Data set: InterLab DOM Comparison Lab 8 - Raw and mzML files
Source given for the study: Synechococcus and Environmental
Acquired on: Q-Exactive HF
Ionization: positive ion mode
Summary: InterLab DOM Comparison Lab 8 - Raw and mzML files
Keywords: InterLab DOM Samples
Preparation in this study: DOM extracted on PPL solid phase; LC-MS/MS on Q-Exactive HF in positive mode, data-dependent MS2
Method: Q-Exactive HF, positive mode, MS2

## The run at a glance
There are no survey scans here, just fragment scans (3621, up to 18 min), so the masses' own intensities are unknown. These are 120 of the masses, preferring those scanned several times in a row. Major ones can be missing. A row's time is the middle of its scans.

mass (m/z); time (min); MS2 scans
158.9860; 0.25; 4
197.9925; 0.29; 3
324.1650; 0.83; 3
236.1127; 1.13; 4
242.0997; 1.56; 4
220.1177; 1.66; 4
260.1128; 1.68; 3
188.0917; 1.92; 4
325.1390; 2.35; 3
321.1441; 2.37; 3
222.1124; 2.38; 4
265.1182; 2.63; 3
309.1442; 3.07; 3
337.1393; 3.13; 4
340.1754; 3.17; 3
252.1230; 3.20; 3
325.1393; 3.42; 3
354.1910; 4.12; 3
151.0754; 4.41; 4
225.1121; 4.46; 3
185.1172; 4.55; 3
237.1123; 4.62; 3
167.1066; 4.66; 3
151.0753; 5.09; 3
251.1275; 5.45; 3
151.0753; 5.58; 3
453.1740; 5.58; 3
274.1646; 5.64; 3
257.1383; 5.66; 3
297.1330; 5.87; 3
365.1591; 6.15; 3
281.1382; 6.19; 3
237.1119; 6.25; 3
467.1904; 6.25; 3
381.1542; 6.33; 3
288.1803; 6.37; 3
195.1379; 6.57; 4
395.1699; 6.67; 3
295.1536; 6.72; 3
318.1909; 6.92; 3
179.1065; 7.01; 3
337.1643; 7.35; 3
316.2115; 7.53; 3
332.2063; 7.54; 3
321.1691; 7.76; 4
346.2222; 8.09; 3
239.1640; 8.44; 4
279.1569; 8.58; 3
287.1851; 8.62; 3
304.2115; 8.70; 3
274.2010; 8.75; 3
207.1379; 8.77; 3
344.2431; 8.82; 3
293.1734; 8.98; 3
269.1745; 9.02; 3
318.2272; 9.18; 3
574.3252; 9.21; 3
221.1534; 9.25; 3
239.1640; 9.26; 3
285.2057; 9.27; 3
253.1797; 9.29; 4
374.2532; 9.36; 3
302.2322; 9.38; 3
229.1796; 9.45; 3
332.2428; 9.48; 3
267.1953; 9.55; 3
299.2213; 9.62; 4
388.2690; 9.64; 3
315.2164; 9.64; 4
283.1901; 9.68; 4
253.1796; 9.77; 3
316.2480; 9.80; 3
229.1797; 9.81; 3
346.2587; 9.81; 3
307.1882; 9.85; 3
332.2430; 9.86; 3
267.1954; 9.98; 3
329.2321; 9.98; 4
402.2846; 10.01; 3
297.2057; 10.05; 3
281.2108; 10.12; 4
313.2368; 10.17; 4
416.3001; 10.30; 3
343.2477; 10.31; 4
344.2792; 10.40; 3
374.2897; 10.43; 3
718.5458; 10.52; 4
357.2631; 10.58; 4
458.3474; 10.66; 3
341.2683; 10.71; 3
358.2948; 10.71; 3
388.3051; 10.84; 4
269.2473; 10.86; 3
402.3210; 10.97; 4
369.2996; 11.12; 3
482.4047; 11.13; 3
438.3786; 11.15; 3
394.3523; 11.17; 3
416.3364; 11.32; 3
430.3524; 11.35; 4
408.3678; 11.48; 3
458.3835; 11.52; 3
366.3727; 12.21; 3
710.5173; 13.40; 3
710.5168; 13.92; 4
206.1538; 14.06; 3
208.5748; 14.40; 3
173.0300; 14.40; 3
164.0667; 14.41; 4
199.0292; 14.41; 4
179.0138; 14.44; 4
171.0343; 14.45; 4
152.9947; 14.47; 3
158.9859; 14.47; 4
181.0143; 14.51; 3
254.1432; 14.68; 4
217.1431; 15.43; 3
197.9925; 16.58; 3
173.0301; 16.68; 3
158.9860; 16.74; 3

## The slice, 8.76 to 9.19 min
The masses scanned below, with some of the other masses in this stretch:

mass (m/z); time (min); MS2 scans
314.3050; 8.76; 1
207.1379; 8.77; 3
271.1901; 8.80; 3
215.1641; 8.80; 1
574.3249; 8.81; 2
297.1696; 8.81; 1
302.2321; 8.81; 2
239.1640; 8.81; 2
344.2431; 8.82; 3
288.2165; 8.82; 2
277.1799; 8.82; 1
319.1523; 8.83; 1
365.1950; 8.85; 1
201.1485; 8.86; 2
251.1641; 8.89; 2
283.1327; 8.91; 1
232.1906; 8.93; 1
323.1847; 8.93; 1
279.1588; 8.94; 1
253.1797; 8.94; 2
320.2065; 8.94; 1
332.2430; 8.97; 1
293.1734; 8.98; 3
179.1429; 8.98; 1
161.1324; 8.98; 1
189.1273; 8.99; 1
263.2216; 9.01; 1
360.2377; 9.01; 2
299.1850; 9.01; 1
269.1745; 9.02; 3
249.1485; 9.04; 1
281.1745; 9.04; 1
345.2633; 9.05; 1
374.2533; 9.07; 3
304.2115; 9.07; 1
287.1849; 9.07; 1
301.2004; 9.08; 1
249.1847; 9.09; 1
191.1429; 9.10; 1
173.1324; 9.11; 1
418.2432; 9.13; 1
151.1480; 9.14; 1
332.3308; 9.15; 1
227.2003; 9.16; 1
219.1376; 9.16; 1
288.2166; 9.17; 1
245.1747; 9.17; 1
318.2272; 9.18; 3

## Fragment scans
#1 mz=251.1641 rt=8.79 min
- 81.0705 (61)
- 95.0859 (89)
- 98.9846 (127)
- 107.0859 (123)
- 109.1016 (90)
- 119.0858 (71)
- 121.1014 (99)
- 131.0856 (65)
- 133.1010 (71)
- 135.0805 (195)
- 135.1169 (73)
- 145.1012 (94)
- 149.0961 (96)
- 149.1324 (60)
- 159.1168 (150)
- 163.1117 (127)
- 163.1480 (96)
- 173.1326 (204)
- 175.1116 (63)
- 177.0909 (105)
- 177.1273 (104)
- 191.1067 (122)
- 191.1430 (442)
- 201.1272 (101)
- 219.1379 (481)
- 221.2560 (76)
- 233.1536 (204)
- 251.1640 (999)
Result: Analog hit: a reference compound | CC(C(=O)O)=C1CCC2(C)CCC(=O)C(C)C2C1=O | [M+H]+ | delta -13.9793 | +H2 -O. Formula C15H22O3, [M+H]+. Likely change: a carbonyl reduced to CH2. The formula is firmer than the structure.
Fragment ions: m/z 81.0705 C6H9+; m/z 95.0859 C7H11+; m/z 107.0859 C8H11+; m/z 109.1016 C8H13+; m/z 119.0858 C9H11+; m/z 121.1014 C9H13+; m/z 131.0856 C10H11+; m/z 133.1010 C10H13+; m/z 135.0805 C9H11O+; m/z 135.1169 C10H15+; m/z 145.1012 C11H13+; m/z 149.0961 C10H13O+; m/z 149.1324 C11H17+; m/z 159.1168 C12H15+; m/z 163.1117 C11H15O+; m/z 163.1480 C12H19+; m/z 173.1326 C13H17+; m/z 175.1116 C12H15O+; m/z 177.0909 C11H13O2+; m/z 177.1273 C12H17O+; m/z 191.1067 C12H15O2+; m/z 191.1430 C13H19O+; m/z 201.1272 C14H17O+; m/z 219.1379 C14H19O2+; m/z 233.1536 C15H21O2+; m/z 251.1640 C15H23O3+ (precursor)

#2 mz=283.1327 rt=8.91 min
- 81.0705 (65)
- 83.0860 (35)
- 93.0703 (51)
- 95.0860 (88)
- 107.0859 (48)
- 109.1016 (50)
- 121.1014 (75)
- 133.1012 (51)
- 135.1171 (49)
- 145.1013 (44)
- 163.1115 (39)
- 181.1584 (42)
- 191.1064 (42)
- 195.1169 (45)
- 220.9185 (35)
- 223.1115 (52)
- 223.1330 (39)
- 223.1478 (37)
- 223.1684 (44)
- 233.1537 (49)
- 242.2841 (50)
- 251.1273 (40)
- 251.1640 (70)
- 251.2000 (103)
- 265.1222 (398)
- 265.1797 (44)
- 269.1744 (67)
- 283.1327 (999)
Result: Composition C18H19O3+; not identified further. Estimated probability 1.00.
Fragment ions: m/z 81.0705 C6H9+; m/z 83.0860 C6H11+; m/z 93.0703 C7H9+; m/z 95.0860 C7H11+; m/z 107.0859 C8H11+; m/z 109.1016 C8H13+; m/z 121.1014 C9H13+; m/z 133.1012 C10H13+; m/z 135.1171 C10H15+; m/z 145.1013 C11H13+; m/z 163.1115 C11H15O+; m/z 191.1064 C12H15O2+; m/z 195.1169 C15H15+; m/z 223.1115 C16H15O+; m/z 265.1222 C18H17O2+; m/z 283.1327 C18H19O3+ (precursor)

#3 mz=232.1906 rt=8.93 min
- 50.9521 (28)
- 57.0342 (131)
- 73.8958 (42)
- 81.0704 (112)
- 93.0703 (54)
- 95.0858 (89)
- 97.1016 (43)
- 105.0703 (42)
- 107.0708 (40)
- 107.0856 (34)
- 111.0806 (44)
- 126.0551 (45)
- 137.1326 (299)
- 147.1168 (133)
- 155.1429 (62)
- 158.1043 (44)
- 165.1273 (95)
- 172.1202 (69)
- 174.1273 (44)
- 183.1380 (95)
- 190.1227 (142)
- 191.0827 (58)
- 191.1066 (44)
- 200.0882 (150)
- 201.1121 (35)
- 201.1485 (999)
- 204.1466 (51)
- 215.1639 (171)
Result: Likely formula C12H22O3 ([M+NH4]+, ion C12H26NO3+). Estimated probability 0.94.
Fragment ions: m/z 57.0342 C3H5O+; m/z 81.0704 C6H9+; m/z 93.0703 C7H9+; m/z 95.0858 C7H11+; m/z 97.1016 C7H13+; m/z 105.0703 C8H9+; m/z 111.0806 C7H11O+; m/z 137.1326 C10H17+; m/z 147.1168 C11H15+; m/z 155.1429 C10H19O+; m/z 165.1273 C11H17O+; m/z 183.1380 C11H19O2+; m/z 201.1485 C11H21O3+; m/z 215.1639 C12H23O3+
Possible structures for C12H22O3 [M+NH4]+ (probability): 0.12 Methyl 10-oxoundecanoate, COC(=O)CCCCCCCCC(C)=O; 0.88 not listed

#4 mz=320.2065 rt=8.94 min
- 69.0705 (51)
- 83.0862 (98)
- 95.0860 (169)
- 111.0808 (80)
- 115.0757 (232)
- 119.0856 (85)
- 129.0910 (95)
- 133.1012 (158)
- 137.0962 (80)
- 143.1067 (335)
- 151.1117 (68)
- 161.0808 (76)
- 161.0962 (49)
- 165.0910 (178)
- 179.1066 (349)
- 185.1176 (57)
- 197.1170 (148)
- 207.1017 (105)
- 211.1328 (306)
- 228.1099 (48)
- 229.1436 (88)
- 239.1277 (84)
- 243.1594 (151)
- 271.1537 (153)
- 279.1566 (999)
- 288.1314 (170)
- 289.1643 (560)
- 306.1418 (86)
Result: Likely formula C15H26O6 ([M+NH4]+, ion C15H30NO6+). Estimated probability 0.75.
Fragment ions: m/z 69.0705 C5H9+; m/z 83.0862 C6H11+; m/z 95.0860 C7H11+; m/z 111.0808 C7H11O+; m/z 115.0757 C6H11O2+; m/z 119.0856 C9H11+; m/z 129.0910 C7H13O2+; m/z 133.1012 C10H13+; m/z 137.0962 C9H13O+; m/z 143.1067 C8H15O2+; m/z 151.1117 C10H15O+; m/z 161.0808 C7H13O4+; m/z 161.0962 C11H13O+; m/z 165.0910 C10H13O2+; m/z 185.1176 C10H17O3+; m/z 207.1017 C12H15O3+; m/z 211.1328 C12H19O3+; m/z 229.1436 C12H21O4+; m/z 239.1277 C13H19O4+; m/z 243.1594 C13H23O4+; m/z 271.1537 C14H23O5+; m/z 289.1643 C14H25O6+

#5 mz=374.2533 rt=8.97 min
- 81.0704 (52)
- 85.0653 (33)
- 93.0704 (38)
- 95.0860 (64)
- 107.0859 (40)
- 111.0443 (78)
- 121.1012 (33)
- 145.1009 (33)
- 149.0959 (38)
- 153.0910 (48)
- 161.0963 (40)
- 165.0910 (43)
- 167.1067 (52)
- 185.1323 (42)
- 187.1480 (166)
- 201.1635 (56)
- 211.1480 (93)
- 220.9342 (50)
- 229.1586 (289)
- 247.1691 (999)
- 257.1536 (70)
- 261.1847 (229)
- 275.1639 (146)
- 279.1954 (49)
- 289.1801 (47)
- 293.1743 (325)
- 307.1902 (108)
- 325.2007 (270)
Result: Likely formula C19H32O6 ([M+NH4]+, ion C19H36NO6+). Estimated probability 0.99.
Fragment ions: m/z 81.0704 C6H9+; m/z 95.0860 C7H11+; m/z 111.0443 C6H7O2+; m/z 153.0910 C9H13O2+; m/z 165.0910 C10H13O2+; m/z 167.1067 C10H15O2+; m/z 185.1323 C14H17+; m/z 187.1480 C14H19+; m/z 201.1635 C15H21+; m/z 211.1480 C16H19+; m/z 229.1586 C16H21O+; m/z 247.1691 C16H23O2+; m/z 257.1536 C17H21O2+; m/z 261.1847 C17H25O2+; m/z 275.1639 C17H23O3+; m/z 279.1954 C17H27O3+; m/z 289.1801 C18H25O3+; m/z 307.1902 C18H27O4+; m/z 325.2007 C18H29O5+

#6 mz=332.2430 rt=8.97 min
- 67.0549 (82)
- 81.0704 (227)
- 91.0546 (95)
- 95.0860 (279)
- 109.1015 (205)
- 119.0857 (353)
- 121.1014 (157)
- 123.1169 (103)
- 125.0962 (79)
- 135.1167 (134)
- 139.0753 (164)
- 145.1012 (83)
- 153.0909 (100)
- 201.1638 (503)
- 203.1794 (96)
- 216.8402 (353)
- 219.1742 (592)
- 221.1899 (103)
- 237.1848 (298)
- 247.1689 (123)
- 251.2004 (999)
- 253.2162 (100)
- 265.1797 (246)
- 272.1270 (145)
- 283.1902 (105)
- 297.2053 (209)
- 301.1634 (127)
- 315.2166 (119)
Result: Likely formula C17H30O5 ([M+NH4]+, ion C17H34NO5+). Estimated probability 0.96.
Fragment ions: m/z 67.0549 C5H7+; m/z 81.0704 C6H9+; m/z 91.0546 C7H7+; m/z 95.0860 C7H11+; m/z 109.1015 C8H13+; m/z 119.0857 C9H11+; m/z 121.1014 C9H13+; m/z 123.1169 C9H15+; m/z 125.0962 C8H13O+; m/z 135.1167 C10H15+; m/z 139.0753 C8H11O2+; m/z 145.1012 C11H13+; m/z 153.0909 C9H13O2+; m/z 201.1638 C15H21+; m/z 203.1794 C15H23+; m/z 219.1742 C15H23O+; m/z 221.1899 C15H25O+; m/z 237.1848 C15H25O2+; m/z 247.1689 C16H23O2+; m/z 251.2004 C16H27O2+; m/z 253.2162 C16H29O2+; m/z 265.1797 C16H25O3+; m/z 283.1902 C16H27O4+; m/z 315.2166 C17H31O5+

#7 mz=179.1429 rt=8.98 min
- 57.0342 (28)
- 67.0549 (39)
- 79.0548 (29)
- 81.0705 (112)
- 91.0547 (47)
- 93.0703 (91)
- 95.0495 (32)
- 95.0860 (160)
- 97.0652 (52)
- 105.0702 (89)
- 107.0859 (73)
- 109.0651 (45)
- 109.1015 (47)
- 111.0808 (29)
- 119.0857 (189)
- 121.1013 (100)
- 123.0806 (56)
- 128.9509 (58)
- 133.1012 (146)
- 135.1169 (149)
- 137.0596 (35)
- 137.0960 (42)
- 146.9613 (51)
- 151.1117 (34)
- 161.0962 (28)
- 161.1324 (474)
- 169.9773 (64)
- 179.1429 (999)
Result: Composition C12H19O+; not identified further. Estimated probability 1.00.
Fragment ions: m/z 57.0342 C3H5O+; m/z 67.0549 C5H7+; m/z 79.0548 C6H7+; m/z 81.0705 C6H9+; m/z 91.0547 C7H7+; m/z 93.0703 C7H9+; m/z 95.0495 C6H7O+; m/z 95.0860 C7H11+; m/z 97.0652 C6H9O+; m/z 105.0702 C8H9+; m/z 107.0859 C8H11+; m/z 109.0651 C7H9O+; m/z 109.1015 C8H13+; m/z 111.0808 C7H11O+; m/z 119.0857 C9H11+; m/z 121.1013 C9H13+; m/z 123.0806 C8H11O+; m/z 133.1012 C10H13+; m/z 135.1169 C10H15+; m/z 137.0960 C9H13O+; m/z 151.1117 C10H15O+; m/z 161.1324 C12H17+; m/z 179.1429 C12H19O+ (precursor)

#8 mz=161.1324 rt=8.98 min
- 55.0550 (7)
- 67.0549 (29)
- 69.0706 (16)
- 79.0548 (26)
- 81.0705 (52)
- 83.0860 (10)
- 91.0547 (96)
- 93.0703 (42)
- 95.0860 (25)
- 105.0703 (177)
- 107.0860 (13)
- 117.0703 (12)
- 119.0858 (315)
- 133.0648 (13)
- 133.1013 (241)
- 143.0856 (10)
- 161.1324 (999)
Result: Composition C12H17+; not identified further. Estimated probability 0.99.
Fragment ions: m/z 67.0549 C5H7+; m/z 69.0706 C5H9+; m/z 79.0548 C6H7+; m/z 81.0705 C6H9+; m/z 91.0547 C7H7+; m/z 93.0703 C7H9+; m/z 95.0860 C7H11+; m/z 105.0703 C8H9+; m/z 119.0858 C9H11+; m/z 133.1013 C10H13+; m/z 161.1324 C12H17+ (precursor)

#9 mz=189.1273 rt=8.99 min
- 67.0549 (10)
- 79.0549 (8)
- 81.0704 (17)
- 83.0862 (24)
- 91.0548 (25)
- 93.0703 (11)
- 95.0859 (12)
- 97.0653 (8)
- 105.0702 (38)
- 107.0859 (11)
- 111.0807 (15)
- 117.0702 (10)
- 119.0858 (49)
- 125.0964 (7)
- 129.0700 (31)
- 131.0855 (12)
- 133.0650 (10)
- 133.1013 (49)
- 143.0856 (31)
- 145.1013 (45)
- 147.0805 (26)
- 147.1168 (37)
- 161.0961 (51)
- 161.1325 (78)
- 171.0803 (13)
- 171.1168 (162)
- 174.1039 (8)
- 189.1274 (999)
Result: Composition C13H17O+; not identified further. Estimated probability 1.00.
Fragment ions: m/z 67.0549 C5H7+; m/z 79.0549 C6H7+; m/z 81.0704 C6H9+; m/z 83.0862 C6H11+; m/z 91.0548 C7H7+; m/z 93.0703 C7H9+; m/z 95.0859 C7H11+; m/z 97.0653 C6H9O+; m/z 105.0702 C8H9+; m/z 107.0859 C8H11+; m/z 111.0807 C7H11O+; m/z 117.0702 C9H9+; m/z 119.0858 C9H11+; m/z 125.0964 C8H13O+; m/z 129.0700 C10H9+; m/z 131.0855 C10H11+; m/z 133.0650 C9H9O+; m/z 133.1013 C10H13+; m/z 143.0856 C11H11+; m/z 145.1013 C11H13+; m/z 147.0805 C10H11O+; m/z 147.1168 C11H15+; m/z 161.0961 C11H13O+; m/z 161.1325 C12H17+; m/z 171.1168 C13H15+; m/z 189.1274 C13H17O+ (precursor)

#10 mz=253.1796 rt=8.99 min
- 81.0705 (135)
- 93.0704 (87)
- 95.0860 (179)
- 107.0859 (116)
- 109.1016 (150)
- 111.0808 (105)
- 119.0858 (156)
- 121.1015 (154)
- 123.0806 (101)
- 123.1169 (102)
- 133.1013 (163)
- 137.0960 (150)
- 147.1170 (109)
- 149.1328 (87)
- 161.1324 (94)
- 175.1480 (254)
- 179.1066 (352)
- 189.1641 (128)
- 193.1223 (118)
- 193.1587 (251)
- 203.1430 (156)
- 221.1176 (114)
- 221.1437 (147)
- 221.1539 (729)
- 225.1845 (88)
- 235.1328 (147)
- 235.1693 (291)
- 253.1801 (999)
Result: Composition C15H25O3+; not identified further. Estimated probability 1.00.
Fragment ions: m/z 81.0705 C6H9+; m/z 93.0704 C7H9+; m/z 95.0860 C7H11+; m/z 107.0859 C8H11+; m/z 109.1016 C8H13+; m/z 111.0808 C7H11O+; m/z 119.0858 C9H11+; m/z 121.1015 C9H13+; m/z 123.0806 C8H11O+; m/z 123.1169 C9H15+; m/z 133.1013 C10H13+; m/z 137.0960 C9H13O+; m/z 147.1170 C11H15+; m/z 149.1328 C11H17+; m/z 161.1324 C12H17+; m/z 175.1480 C13H19+; m/z 179.1066 C11H15O2+; m/z 189.1641 C14H21+; m/z 193.1223 C12H17O2+; m/z 193.1587 C13H21O+; m/z 203.1430 C14H19O+; m/z 221.1539 C14H21O2+; m/z 225.1845 C14H25O2+; m/z 235.1693 C15H23O2+; m/z 253.1801 C15H25O3+ (precursor)

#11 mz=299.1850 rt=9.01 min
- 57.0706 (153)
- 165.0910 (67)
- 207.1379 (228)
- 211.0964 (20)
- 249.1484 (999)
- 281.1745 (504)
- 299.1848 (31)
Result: Likely formula C16H26O5 ([M+H]+, ion C16H27O5+). Estimated probability 0.97.
Fragment ions: m/z 57.0706 C4H9+; m/z 165.0910 C10H13O2+; m/z 207.1379 C13H19O2+; m/z 249.1484 C15H21O3+; m/z 281.1745 C16H25O4+; m/z 299.1848 C16H27O5+ (precursor)

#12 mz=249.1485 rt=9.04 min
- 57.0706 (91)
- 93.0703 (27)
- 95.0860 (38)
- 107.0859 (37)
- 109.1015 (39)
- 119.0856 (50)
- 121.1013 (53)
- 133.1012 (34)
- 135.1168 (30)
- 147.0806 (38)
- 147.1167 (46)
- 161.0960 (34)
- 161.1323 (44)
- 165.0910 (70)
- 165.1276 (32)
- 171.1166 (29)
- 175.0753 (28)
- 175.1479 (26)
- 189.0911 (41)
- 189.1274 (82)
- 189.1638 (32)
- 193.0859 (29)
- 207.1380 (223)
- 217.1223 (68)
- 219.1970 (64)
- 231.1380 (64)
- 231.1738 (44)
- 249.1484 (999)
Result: Composition C15H21O3+; not identified further. Estimated probability 1.00.
Fragment ions: m/z 57.0706 C4H9+; m/z 93.0703 C7H9+; m/z 95.0860 C7H11+; m/z 107.0859 C8H11+; m/z 109.1015 C8H13+; m/z 119.0856 C9H11+; m/z 121.1013 C9H13+; m/z 133.1012 C10H13+; m/z 135.1168 C10H15+; m/z 147.0806 C10H11O+; m/z 147.1167 C11H15+; m/z 161.0960 C11H13O+; m/z 161.1323 C12H17+; m/z 165.0910 C10H13O2+; m/z 165.1276 C11H17O+; m/z 171.1166 C13H15+; m/z 175.0753 C11H11O2+; m/z 175.1479 C13H19+; m/z 189.0911 C12H13O2+; m/z 189.1274 C13H17O+; m/z 193.0859 C11H13O3+; m/z 207.1380 C13H19O2+; m/z 217.1223 C14H17O2+; m/z 231.1380 C15H19O2+; m/z 249.1484 C15H21O3+ (precursor)

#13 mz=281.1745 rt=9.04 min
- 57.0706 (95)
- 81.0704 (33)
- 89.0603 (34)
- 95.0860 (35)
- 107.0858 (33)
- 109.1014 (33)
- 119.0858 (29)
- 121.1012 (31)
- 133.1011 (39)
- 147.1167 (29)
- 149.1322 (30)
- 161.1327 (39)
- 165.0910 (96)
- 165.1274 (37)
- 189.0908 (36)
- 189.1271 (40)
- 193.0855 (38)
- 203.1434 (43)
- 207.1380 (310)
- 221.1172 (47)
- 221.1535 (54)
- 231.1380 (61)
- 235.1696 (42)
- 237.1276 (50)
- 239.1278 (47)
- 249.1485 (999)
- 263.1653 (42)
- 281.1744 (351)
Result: Elutes with scan 11, and together they fit one molecule, C16H26O5, as [M+H]+ there and [M+H-H2O]+ here. The ion is then C16H25O4+.
Fragment ions: m/z 57.0706 C4H9+; m/z 81.0704 C6H9+; m/z 95.0860 C7H11+; m/z 107.0858 C8H11+; m/z 109.1014 C8H13+; m/z 119.0858 C9H11+; m/z 121.1012 C9H13+; m/z 133.1011 C10H13+; m/z 147.1167 C11H15+; m/z 149.1322 C11H17+; m/z 161.1327 C12H17+; m/z 165.0910 C10H13O2+; m/z 165.1274 C11H17O+; m/z 189.1271 C13H17O+; m/z 193.0855 C11H13O3+; m/z 203.1434 C14H19O+; m/z 207.1380 C13H19O2+; m/z 221.1172 C13H17O3+; m/z 221.1535 C14H21O2+; m/z 231.1380 C15H19O2+; m/z 249.1485 C15H21O3+; m/z 263.1653 C16H23O3+; m/z 281.1744 C16H25O4+ (precursor)

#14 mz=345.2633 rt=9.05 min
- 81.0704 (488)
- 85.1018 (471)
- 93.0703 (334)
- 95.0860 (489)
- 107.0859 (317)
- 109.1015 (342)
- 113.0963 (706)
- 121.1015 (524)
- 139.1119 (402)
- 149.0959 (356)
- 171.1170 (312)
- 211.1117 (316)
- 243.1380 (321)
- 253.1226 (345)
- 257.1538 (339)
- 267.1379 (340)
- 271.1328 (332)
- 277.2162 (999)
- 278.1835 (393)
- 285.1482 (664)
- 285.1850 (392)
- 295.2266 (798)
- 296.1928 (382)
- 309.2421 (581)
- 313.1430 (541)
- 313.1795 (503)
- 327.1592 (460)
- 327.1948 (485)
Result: Likely formula C19H36O5 ([M+H]+, ion C19H37O5+). Estimated probability 0.95.
Fragment ions: m/z 81.0704 C6H9+; m/z 85.1018 C6H13+; m/z 93.0703 C7H9+; m/z 95.0860 C7H11+; m/z 107.0859 C8H11+; m/z 109.1015 C8H13+; m/z 113.0963 C7H13O+; m/z 121.1015 C9H13+; m/z 139.1119 C9H15O+; m/z 149.0959 C10H13O+; m/z 171.1170 C13H15+; m/z 277.2162 C18H29O2+; m/z 295.2266 C18H31O3+; m/z 309.2421 C19H33O3+

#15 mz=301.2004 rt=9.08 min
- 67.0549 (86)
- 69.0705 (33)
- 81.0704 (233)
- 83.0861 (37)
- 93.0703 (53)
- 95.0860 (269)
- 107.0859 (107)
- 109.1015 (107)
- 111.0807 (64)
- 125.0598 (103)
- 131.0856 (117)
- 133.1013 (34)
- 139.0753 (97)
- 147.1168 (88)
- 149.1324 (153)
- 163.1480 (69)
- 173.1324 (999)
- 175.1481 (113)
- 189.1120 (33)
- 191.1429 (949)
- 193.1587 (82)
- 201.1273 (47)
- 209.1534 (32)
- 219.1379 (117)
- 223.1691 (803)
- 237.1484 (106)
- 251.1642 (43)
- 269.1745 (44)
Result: Likely formula C16H28O5 ([M+H]+, ion C16H29O5+). Estimated probability 0.96.
Fragment ions: m/z 67.0549 C5H7+; m/z 81.0704 C6H9+; m/z 93.0703 C7H9+; m/z 95.0860 C7H11+; m/z 107.0859 C8H11+; m/z 109.1015 C8H13+; m/z 111.0807 C7H11O+; m/z 125.0598 C7H9O2+; m/z 131.0856 C10H11+; m/z 139.0753 C8H11O2+; m/z 147.1168 C11H15+; m/z 149.1324 C11H17+; m/z 163.1480 C12H19+; m/z 173.1324 C13H17+; m/z 175.1481 C13H19+; m/z 191.1429 C13H19O+; m/z 193.1587 C13H21O+; m/z 201.1273 C14H17O+; m/z 219.1379 C14H19O2+; m/z 223.1691 C14H23O2+; m/z 237.1484 C14H21O3+; m/z 251.1642 C15H23O3+; m/z 269.1745 C15H25O4+

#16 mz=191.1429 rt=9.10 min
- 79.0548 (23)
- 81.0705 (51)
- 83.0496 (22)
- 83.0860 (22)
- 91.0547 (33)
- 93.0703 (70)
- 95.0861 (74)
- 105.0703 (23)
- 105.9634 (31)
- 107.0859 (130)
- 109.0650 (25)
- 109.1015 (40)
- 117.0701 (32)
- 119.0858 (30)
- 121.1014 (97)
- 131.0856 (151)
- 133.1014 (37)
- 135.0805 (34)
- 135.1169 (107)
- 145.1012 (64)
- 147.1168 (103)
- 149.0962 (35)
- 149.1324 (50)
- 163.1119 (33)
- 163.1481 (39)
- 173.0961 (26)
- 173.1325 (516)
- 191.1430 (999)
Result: Composition C13H19O+; not identified further. Estimated probability 1.00.
Fragment ions: m/z 79.0548 C6H7+; m/z 81.0705 C6H9+; m/z 83.0496 C5H7O+; m/z 83.0860 C6H11+; m/z 91.0547 C7H7+; m/z 93.0703 C7H9+; m/z 95.0861 C7H11+; m/z 105.0703 C8H9+; m/z 107.0859 C8H11+; m/z 109.0650 C7H9O+; m/z 109.1015 C8H13+; m/z 117.0701 C9H9+; m/z 119.0858 C9H11+; m/z 121.1014 C9H13+; m/z 131.0856 C10H11+; m/z 133.1014 C10H13+; m/z 135.0805 C9H11O+; m/z 135.1169 C10H15+; m/z 145.1012 C11H13+; m/z 147.1168 C11H15+; m/z 149.0962 C10H13O+; m/z 149.1324 C11H17+; m/z 163.1119 C11H15O+; m/z 163.1481 C12H19+; m/z 173.1325 C13H17+; m/z 191.1430 C13H19O+ (precursor)

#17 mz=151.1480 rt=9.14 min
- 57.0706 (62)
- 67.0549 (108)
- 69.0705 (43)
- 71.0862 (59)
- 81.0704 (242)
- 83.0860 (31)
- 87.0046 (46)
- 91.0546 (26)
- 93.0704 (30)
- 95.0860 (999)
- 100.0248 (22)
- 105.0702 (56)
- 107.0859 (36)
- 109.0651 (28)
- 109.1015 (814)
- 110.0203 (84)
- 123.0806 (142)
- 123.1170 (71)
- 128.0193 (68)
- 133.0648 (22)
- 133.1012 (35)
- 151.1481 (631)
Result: Composition C11H19+; not identified further. Estimated probability 1.00.
Fragment ions: m/z 57.0706 C4H9+; m/z 67.0549 C5H7+; m/z 69.0705 C5H9+; m/z 71.0862 C5H11+; m/z 81.0704 C6H9+; m/z 95.0860 C7H11+; m/z 109.1015 C8H13+; m/z 123.1170 C9H15+; m/z 151.1481 C11H19+ (precursor)

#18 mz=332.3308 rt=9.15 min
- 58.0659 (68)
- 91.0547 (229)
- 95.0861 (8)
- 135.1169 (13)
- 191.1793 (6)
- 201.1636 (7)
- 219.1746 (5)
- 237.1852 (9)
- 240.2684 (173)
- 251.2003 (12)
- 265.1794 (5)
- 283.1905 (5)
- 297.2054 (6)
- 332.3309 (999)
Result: [M]+ of C23H42N: Benzyl-dimethyl-tetradecylammonium, CCCCCCCCCCCCCC[N+](C)(C)Cc1ccccc1, or an isomer much like it. Estimated probability 0.95.
Fragment ions: m/z 58.0659 C3H8N+; m/z 91.0547 C7H7+; m/z 135.1169 C10H15+; m/z 240.2684 C16H34N+; m/z 332.3309 C23H42N+ (precursor)

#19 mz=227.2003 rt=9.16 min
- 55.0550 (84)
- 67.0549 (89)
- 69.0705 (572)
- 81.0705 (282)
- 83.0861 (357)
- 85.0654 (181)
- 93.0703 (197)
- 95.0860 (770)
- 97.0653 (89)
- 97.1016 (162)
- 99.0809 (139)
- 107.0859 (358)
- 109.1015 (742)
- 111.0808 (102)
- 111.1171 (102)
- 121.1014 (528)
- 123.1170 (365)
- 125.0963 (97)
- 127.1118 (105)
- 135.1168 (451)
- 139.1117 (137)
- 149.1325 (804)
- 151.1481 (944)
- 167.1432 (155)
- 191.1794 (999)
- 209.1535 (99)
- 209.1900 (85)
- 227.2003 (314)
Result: Likely formula C14H26O2 ([M+H]+, ion C14H27O2+). Estimated probability 0.96.
Fragment ions: m/z 55.0550 C4H7+; m/z 67.0549 C5H7+; m/z 69.0705 C5H9+; m/z 81.0705 C6H9+; m/z 83.0861 C6H11+; m/z 85.0654 C5H9O+; m/z 93.0703 C7H9+; m/z 95.0860 C7H11+; m/z 97.0653 C6H9O+; m/z 97.1016 C7H13+; m/z 99.0809 C6H11O+; m/z 107.0859 C8H11+; m/z 109.1015 C8H13+; m/z 111.0808 C7H11O+; m/z 111.1171 C8H15+; m/z 121.1014 C9H13+; m/z 123.1170 C9H15+; m/z 125.0963 C8H13O+; m/z 127.1118 C8H15O+; m/z 139.1117 C9H15O+; m/z 149.1325 C11H17+; m/z 151.1481 C11H19+; m/z 167.1432 C11H19O+; m/z 191.1794 C14H23+; m/z 209.1900 C14H25O+; m/z 227.2003 C14H27O2+ (precursor)

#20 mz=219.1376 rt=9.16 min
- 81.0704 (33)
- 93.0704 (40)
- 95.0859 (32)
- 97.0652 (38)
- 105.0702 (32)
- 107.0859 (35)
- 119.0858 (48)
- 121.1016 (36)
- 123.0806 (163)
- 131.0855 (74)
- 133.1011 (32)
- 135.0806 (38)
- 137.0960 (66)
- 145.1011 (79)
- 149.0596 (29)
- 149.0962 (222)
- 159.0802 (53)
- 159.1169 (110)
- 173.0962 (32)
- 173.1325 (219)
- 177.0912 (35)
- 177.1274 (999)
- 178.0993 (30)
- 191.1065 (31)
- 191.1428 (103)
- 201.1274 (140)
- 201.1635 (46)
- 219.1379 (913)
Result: Composition C14H19O2+; not identified further. Estimated probability 1.00.
Fragment ions: m/z 93.0704 C7H9+; m/z 119.0858 C9H11+; m/z 123.0806 C8H11O+; m/z 131.0855 C10H11+; m/z 137.0960 C9H13O+; m/z 145.1011 C11H13+; m/z 149.0962 C10H13O+; m/z 159.0802 C11H11O+; m/z 159.1169 C12H15+; m/z 173.1325 C13H17+; m/z 177.1274 C12H17O+; m/z 191.1428 C13H19O+; m/z 201.1274 C14H17O+; m/z 219.1379 C14H19O2+ (precursor)

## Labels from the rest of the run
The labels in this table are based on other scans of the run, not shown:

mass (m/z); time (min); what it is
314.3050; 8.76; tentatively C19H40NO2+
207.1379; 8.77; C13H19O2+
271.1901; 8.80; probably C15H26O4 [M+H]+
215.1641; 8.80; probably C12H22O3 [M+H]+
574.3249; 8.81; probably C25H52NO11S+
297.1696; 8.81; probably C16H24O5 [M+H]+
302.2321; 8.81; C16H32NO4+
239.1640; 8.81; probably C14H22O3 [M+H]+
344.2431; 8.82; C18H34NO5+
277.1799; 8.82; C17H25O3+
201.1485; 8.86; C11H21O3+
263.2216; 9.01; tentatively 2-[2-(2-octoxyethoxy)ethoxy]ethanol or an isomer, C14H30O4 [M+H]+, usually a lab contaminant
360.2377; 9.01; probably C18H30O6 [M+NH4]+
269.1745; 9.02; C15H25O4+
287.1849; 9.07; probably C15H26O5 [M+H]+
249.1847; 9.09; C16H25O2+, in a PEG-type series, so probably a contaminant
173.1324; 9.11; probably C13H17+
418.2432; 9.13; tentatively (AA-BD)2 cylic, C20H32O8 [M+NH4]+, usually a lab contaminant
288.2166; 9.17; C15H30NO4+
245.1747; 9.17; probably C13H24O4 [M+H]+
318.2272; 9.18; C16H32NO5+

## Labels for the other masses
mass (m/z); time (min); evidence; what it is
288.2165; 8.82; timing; probably [M+NH4]+ of the molecule that gives 271.1901 (C15H26O4)
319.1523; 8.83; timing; probably [M+Na]+ of the molecule that gives 297.1696 (C16H24O5)
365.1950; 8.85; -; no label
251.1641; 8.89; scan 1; probably C15H22O3 [M+H]+
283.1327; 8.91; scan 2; C18H19O3+
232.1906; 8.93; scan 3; probably C12H22O3 [M+NH4]+
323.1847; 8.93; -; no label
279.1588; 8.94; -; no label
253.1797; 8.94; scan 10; C15H25O3+
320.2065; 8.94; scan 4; probably C15H26O6 [M+NH4]+
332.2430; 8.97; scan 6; probably C17H30O5 [M+NH4]+
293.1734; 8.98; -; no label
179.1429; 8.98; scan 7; C12H19O+
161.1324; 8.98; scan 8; C12H17+
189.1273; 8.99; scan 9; C13H17O+
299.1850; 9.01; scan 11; probably C16H26O5 [M+H]+
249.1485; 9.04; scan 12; C15H21O3+
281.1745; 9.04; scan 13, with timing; probably [M+H-H2O]+ of the molecule that gives 299.1850 (C16H26O5)
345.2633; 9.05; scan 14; probably C19H36O5 [M+H]+
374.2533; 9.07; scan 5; probably C19H32O6 [M+NH4]+
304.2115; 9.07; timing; probably [M+NH4]+ of the molecule that gives 287.1849 (C15H26O5)
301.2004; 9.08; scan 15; probably C16H28O5 [M+H]+
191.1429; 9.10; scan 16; C13H19O+
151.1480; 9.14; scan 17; C11H19+
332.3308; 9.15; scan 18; Benzyl-dimethyl-tetradecylammonium or an isomer, C23H42N [M]+, usually a lab contaminant
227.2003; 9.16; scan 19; probably C14H26O2 [M+H]+
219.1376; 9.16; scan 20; C14H19O2+

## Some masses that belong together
- At 8.80 min, 2 masses probably come from one molecule, C15H26O4: 271.1901 [M+H]+ and 288.2165 [M+NH4]+.
- At 8.81 min, 2 masses probably come from one molecule, C16H24O5: 297.1696 [M+H]+ and 319.1523 [M+Na]+.
- At 9.01 min, 2 masses probably come from one molecule, C16H26O5: 299.1850 [M+H]+ and 281.1745 [M+H-H2O]+.
- At 9.07 min, 2 masses probably come from one molecule, C15H26O5: 287.1849 [M+H]+ and 304.2115 [M+NH4]+.